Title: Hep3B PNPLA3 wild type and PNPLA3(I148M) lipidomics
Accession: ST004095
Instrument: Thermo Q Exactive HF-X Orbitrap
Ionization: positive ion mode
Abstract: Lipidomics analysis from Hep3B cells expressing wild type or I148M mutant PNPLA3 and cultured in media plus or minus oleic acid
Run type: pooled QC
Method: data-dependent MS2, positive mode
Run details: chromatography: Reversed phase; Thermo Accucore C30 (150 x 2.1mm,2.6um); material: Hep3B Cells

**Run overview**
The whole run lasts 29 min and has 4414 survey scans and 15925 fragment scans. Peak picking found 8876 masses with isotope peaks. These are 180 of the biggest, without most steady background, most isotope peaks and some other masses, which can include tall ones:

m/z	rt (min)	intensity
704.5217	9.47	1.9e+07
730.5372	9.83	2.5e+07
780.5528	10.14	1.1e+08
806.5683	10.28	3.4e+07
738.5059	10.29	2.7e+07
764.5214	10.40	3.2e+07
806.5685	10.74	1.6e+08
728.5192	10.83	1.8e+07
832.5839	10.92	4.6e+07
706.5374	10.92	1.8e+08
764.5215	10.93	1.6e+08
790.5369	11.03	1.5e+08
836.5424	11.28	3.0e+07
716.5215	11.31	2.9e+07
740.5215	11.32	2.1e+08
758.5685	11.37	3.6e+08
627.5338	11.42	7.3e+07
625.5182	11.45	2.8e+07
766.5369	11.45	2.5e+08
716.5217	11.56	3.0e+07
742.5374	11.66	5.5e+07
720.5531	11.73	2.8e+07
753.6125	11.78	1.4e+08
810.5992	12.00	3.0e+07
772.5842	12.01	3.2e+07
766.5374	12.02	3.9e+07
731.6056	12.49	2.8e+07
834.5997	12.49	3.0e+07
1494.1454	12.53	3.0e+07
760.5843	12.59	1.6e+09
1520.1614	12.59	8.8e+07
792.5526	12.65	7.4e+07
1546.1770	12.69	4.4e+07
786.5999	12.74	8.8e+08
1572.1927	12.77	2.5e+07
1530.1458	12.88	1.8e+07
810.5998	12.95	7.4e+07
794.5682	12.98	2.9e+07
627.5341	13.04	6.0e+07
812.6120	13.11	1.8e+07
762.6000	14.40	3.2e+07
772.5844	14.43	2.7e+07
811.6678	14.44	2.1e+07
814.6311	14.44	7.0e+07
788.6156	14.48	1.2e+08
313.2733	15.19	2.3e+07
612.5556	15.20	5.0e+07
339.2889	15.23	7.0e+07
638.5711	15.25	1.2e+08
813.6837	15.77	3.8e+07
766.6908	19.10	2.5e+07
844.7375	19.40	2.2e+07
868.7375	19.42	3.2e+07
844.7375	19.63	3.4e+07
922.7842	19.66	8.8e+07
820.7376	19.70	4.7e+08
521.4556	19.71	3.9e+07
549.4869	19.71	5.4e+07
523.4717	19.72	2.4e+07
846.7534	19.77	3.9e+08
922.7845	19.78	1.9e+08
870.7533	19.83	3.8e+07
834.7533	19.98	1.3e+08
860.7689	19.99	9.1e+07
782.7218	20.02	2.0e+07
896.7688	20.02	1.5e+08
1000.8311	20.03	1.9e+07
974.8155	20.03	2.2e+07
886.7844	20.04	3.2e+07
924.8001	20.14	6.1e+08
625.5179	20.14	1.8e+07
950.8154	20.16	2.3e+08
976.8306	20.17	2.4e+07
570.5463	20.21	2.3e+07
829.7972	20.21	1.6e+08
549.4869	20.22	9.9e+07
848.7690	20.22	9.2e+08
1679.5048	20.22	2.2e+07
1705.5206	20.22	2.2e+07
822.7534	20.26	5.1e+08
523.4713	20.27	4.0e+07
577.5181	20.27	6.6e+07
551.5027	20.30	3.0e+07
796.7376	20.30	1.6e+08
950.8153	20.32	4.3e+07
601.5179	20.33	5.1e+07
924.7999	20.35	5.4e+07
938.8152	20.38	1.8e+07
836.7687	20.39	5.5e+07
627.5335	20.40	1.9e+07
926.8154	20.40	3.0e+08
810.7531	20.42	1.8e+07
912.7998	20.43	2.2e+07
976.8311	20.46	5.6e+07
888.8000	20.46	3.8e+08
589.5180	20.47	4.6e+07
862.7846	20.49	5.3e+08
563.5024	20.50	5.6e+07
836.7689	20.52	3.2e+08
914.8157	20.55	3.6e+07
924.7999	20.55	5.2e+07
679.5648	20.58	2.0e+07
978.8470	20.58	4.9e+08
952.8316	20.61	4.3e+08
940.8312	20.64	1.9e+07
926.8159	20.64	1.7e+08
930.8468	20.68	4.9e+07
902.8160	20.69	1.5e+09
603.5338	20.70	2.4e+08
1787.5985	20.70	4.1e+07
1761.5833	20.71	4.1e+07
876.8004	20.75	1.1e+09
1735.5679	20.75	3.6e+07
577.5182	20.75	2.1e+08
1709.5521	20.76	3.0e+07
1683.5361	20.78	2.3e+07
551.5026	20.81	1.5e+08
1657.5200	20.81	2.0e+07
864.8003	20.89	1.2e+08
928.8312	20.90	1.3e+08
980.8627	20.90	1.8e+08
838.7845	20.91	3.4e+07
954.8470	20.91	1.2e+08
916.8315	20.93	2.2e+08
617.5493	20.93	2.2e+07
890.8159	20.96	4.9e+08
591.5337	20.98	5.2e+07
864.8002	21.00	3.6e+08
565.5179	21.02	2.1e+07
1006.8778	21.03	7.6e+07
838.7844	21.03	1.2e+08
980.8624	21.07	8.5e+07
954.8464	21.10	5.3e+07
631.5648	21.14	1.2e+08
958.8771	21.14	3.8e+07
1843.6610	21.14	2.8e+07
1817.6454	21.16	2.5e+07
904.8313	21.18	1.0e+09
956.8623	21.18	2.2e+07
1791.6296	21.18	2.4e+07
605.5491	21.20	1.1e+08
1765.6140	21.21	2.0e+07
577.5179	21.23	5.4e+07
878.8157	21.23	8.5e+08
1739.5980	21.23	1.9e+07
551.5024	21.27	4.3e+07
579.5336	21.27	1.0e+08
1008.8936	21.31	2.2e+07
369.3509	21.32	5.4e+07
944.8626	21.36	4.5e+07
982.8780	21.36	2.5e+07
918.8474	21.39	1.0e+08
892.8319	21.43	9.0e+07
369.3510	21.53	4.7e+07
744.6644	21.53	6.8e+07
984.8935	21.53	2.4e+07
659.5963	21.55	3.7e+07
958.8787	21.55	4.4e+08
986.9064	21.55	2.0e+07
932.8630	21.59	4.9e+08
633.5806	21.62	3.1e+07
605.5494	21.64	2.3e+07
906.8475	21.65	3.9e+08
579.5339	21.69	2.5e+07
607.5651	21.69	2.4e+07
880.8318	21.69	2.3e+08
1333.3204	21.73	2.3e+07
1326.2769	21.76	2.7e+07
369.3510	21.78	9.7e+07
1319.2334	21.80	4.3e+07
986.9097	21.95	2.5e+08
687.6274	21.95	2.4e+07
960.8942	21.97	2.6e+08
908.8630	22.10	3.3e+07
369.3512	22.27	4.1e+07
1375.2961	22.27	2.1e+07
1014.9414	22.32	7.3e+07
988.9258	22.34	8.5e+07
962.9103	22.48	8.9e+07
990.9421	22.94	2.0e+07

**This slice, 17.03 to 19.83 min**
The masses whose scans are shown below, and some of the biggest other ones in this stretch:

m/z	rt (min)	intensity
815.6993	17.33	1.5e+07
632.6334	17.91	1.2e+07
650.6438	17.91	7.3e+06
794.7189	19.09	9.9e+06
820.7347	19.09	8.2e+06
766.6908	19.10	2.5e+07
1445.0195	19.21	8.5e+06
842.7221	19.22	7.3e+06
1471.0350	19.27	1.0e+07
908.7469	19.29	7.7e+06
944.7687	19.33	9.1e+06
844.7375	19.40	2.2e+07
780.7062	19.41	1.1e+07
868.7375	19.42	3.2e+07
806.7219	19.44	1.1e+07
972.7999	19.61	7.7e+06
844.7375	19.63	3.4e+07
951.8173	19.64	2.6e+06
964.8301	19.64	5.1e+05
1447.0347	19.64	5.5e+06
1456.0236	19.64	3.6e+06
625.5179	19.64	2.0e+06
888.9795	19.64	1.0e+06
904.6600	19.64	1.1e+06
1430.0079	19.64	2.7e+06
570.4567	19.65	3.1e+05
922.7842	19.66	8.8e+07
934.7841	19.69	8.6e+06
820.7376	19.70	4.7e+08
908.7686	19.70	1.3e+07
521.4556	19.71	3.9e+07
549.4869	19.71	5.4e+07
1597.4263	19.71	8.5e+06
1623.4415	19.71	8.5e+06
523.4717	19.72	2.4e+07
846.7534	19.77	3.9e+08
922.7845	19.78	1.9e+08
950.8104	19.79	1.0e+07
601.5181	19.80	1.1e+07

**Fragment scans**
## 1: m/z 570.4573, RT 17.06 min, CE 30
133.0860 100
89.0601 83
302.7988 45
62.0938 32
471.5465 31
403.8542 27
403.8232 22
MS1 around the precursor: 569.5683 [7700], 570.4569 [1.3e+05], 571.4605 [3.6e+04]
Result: No confident match or formula.

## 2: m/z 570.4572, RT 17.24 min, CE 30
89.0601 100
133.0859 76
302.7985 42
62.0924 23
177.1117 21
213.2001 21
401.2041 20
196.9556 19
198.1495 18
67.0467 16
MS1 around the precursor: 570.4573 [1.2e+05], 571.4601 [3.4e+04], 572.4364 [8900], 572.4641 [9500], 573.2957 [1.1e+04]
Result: Ion formula probably C29H64NO9+. This spectrum alone may not be enough to confirm it. Estimated probability 0.72.
Peak formulas, by exact mass: 198.1495: C11H20NO2+ | 177.1117: C8H17O4+ | 133.0859: C6H13O3+ | 89.0601: C4H9O2+

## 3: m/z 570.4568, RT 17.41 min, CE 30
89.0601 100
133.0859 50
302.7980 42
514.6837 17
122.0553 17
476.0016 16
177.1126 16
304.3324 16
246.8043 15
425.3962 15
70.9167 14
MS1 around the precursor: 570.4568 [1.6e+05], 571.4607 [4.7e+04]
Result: Ion formula probably C29H64NO9+. Estimated probability 0.52.
Peak formulas, by exact mass: 177.1126: C8H17O4+ | 133.0859: C6H13O3+ | 89.0601: C4H9O2+

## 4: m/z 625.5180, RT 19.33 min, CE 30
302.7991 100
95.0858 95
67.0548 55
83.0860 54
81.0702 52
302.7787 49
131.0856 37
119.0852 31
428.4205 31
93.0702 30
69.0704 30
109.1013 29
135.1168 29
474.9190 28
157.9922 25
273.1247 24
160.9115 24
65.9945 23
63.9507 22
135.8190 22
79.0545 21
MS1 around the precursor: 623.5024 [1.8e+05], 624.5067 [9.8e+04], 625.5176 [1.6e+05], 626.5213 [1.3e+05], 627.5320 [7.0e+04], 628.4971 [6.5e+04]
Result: Ion formula probably C41H69O4+. This spectrum alone may not be enough to confirm it. Estimated probability 0.68.
Peak formulas, by exact mass: 135.1168: C10H15+ | 131.0856: C10H11+ | 119.0852: C9H11+ | 109.1013: C8H13+ | 95.0858: C7H11+ | 93.0702: C7H9+ | 83.0860: C6H11+ | 81.0702: C6H9+ | 79.0545: C6H7+ | 69.0704: C5H9+ | 67.0548: C5H7+

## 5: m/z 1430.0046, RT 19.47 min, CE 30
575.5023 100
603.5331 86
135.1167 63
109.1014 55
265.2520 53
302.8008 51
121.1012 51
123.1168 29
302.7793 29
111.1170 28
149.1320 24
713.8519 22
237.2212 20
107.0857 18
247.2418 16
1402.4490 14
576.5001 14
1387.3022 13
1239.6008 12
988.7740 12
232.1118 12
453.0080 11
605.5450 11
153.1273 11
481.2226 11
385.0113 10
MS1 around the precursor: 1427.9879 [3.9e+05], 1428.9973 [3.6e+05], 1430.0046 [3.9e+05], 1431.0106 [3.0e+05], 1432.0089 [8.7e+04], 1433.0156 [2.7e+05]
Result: The ion is C79H147O17P2+. This scan alone may not settle the call.

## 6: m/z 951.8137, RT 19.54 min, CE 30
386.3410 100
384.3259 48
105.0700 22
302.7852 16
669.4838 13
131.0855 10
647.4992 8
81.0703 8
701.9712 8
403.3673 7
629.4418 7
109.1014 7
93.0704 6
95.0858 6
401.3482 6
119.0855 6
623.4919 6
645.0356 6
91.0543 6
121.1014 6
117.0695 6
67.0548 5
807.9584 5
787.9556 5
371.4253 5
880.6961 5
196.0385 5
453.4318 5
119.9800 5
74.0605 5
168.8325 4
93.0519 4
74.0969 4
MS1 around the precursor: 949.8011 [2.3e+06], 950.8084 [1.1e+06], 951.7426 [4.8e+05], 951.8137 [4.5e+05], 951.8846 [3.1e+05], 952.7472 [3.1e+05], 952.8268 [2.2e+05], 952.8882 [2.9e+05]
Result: Ion formula probably C60H107N2O6+. Another ion of the same compound would help confirm this. Estimated probability 0.72. The spectrum may be mixed.
Peak formulas, by exact mass: 669.4838: C40H65N2O6+ | 647.4992: C38H67N2O6+ | 453.4318: C29H57O3+ | 384.3259: C26H42NO+ | 131.0855: C10H11+ | 121.1014: C9H13+ | 119.0855: C9H11+ | 117.0695: C9H9+ | 109.1014: C8H13+ | 105.0700: C8H9+ | 95.0858: C7H11+ | 93.0704: C7H9+ | 91.0543: C7H7+ | 81.0703: C6H9+ | 74.0969: C4H12N+ | 74.0605: C3H8NO+ | 67.0548: C5H7+

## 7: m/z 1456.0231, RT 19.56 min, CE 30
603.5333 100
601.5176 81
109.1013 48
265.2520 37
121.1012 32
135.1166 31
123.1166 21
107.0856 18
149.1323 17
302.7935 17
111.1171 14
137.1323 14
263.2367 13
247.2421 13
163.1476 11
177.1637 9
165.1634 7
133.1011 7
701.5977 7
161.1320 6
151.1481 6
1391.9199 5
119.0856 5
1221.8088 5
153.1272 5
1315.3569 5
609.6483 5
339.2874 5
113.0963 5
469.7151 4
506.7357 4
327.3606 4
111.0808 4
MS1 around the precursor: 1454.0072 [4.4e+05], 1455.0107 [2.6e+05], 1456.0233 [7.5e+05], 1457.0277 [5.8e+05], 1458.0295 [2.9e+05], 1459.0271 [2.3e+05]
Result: Unassigned.

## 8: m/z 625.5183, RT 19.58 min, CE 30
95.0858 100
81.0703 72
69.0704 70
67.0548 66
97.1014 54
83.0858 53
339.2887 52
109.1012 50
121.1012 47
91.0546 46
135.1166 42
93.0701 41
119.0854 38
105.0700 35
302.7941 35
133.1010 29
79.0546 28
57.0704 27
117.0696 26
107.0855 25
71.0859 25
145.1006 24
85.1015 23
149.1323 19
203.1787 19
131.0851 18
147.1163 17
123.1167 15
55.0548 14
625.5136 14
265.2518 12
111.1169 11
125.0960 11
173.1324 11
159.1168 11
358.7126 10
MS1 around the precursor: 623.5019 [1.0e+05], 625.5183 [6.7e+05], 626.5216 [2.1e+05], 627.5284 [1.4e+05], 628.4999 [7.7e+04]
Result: Ion C41H69O4+, likely [M+H-H2O]+ of C41H70O5; structure open. Estimated probability 0.90. Class: Glycerolipids.
Peak formulas, by exact mass: 625.5136: C41H69O4+ (precursor) | 173.1324: C13H17+ | 159.1168: C12H15+ | 149.1323: C11H17+ | 147.1163: C11H15+ | 145.1006: C11H13+ | 135.1166: C10H15+ | 133.1010: C10H13+ | 131.0851: C10H11+ | 125.0960: C8H13O+ | 123.1167: C9H15+ | 121.1012: C9H13+ | 119.0854: C9H11+ | 117.0696: C9H9+ | 111.1169: C8H15+ | 109.1012: C8H13+ | 107.0855: C8H11+ | 105.0700: C8H9+ | 97.1014: C7H13+ | 95.0858: C7H11+ | 93.0701: C7H9+ | 91.0546: C7H7+ | 85.1015: C6H13+ | 83.0858: C6H11+ | 81.0703: C6H9+ | 79.0546: C6H7+ | 71.0859: C5H11+ | 69.0704: C5H9+ | 67.0548: C5H7+ | 57.0704: C4H9+ | 55.0548: C4H7+

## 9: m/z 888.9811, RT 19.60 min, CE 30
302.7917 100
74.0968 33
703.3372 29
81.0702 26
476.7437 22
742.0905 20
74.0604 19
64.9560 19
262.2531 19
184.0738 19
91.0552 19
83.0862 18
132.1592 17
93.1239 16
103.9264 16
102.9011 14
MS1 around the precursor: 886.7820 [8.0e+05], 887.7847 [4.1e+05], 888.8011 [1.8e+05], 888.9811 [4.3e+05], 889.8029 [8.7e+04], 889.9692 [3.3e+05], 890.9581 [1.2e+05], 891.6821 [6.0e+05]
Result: No confident match or formula.

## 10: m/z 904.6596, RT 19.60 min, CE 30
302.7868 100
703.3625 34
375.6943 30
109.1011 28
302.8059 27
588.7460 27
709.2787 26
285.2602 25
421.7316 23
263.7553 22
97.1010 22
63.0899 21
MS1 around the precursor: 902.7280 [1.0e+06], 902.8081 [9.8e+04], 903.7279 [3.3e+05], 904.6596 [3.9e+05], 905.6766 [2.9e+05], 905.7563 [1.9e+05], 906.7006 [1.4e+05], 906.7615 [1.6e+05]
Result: Unknown.

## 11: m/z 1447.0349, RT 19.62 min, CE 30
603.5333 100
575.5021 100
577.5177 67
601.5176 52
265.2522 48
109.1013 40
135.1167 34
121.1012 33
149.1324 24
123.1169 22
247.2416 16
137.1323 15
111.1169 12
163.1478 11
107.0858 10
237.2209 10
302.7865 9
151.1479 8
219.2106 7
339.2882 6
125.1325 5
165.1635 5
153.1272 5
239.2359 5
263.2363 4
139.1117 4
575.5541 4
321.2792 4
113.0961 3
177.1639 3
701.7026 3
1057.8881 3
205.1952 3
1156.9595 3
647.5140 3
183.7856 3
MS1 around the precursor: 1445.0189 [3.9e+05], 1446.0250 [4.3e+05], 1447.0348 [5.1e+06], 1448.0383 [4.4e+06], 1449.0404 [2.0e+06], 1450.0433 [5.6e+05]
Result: The ion is C79H150NO17P2+. Much of the strong signal is not assigned to this ion.

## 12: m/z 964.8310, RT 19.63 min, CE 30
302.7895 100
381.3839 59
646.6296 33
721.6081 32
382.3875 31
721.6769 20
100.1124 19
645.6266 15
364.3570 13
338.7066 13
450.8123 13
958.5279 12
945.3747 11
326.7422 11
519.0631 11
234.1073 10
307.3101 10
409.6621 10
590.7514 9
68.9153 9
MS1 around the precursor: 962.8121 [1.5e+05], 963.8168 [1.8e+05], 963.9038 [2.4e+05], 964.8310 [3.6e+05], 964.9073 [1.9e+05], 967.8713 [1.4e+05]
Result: Ion formula probably C62H110NO6+. Much of the strong signal is not assigned to this ion.

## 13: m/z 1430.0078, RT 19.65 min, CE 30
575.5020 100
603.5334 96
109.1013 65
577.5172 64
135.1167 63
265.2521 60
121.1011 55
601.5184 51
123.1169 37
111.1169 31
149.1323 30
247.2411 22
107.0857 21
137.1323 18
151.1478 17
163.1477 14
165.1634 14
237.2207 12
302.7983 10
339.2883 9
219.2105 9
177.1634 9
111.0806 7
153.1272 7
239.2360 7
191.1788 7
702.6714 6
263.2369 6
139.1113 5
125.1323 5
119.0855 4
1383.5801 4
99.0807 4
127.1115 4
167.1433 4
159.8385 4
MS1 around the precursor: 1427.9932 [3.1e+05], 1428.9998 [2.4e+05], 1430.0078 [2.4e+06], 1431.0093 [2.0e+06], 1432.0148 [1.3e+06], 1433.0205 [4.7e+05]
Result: The ion is C79H147O17P2+.

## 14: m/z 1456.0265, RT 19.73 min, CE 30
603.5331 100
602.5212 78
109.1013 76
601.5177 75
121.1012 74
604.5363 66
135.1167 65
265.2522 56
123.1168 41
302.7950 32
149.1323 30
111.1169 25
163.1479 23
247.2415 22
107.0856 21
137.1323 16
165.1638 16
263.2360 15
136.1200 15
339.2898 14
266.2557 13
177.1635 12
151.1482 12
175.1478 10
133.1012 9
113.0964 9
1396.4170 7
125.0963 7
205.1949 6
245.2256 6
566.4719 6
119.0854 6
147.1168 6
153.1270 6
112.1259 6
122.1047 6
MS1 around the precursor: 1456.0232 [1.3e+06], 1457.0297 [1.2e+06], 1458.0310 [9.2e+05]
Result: Ion formula probably C81H149O17P2+. Another ion of the same compound would help confirm this. Estimated probability 0.71.
Peak formulas, by exact mass: 339.2898: C21H39O3+ | 265.2522: C18H33O+ | 205.1949: C15H25+ | 177.1635: C13H21+ | 175.1478: C13H19+ | 165.1638: C12H21+ | 163.1479: C12H19+ | 153.1270: C10H17O+ | 151.1482: C11H19+ | 149.1323: C11H17+ | 147.1168: C11H15+ | 137.1323: C10H17+ | 135.1167: C10H15+ | 133.1012: C10H13+ | 125.0963: C8H13O+ | 123.1168: C9H15+ | 121.1012: C9H13+ | 119.0854: C9H11+ | 113.0964: C7H13O+ | 111.1169: C8H15+ | 109.1013: C8H13+ | 107.0856: C8H11+

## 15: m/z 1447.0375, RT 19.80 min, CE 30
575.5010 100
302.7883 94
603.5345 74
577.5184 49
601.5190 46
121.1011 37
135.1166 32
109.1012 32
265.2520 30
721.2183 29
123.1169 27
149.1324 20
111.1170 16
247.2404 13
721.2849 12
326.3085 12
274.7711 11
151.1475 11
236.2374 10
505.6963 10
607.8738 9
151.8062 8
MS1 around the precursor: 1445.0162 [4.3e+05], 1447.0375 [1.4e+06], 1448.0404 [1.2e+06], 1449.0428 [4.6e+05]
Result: The ion is C79H150NO17P2+. Much of the strong signal is not assigned to this ion.

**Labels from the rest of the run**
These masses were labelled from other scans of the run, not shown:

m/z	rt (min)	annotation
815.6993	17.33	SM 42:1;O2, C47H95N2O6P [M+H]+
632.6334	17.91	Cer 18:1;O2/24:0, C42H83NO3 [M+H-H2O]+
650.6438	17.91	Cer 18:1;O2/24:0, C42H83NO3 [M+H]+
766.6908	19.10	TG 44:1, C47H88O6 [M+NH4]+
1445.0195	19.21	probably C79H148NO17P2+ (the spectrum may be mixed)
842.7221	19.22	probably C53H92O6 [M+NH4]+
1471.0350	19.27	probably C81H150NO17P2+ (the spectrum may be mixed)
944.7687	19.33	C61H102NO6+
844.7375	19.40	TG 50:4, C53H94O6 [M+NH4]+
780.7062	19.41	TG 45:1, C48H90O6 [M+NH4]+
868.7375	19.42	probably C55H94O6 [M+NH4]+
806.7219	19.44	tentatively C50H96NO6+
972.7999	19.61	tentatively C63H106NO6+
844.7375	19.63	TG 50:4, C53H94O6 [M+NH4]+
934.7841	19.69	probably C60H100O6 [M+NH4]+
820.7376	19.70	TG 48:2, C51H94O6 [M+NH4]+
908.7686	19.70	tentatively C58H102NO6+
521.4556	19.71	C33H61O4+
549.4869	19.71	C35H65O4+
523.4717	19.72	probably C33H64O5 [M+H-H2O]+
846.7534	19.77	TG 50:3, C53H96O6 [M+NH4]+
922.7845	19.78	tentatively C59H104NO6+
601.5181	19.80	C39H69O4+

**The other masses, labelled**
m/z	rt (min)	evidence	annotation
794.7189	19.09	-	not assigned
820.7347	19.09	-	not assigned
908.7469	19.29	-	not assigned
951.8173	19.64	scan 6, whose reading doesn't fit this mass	not assigned
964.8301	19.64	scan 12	tentatively C62H110NO6+ (the spectrum may be mixed)
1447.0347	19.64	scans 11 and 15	probably C79H150NO17P2+ (the spectrum may be mixed)
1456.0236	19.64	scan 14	tentatively C81H149O17P2+
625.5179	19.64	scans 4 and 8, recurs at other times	probably C41H70O5 [M+H-H2O]+ (perhaps background, or a peak's tail)
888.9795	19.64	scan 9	not assigned
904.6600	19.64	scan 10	not assigned
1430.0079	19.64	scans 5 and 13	probably C79H147O17P2+
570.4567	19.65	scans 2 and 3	tentatively C29H64NO9+
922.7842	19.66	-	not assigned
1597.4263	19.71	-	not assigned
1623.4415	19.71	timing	probably [2M+NH4]+ of the molecule that gives 820.7376 (TG 48:2)
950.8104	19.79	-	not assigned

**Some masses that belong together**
- At 19.70 min, 2 masses probably come from one molecule, TG 48:2 (C51H94O6): 820.7376 [M+NH4]+ and 1623.4415 [2M+NH4]+.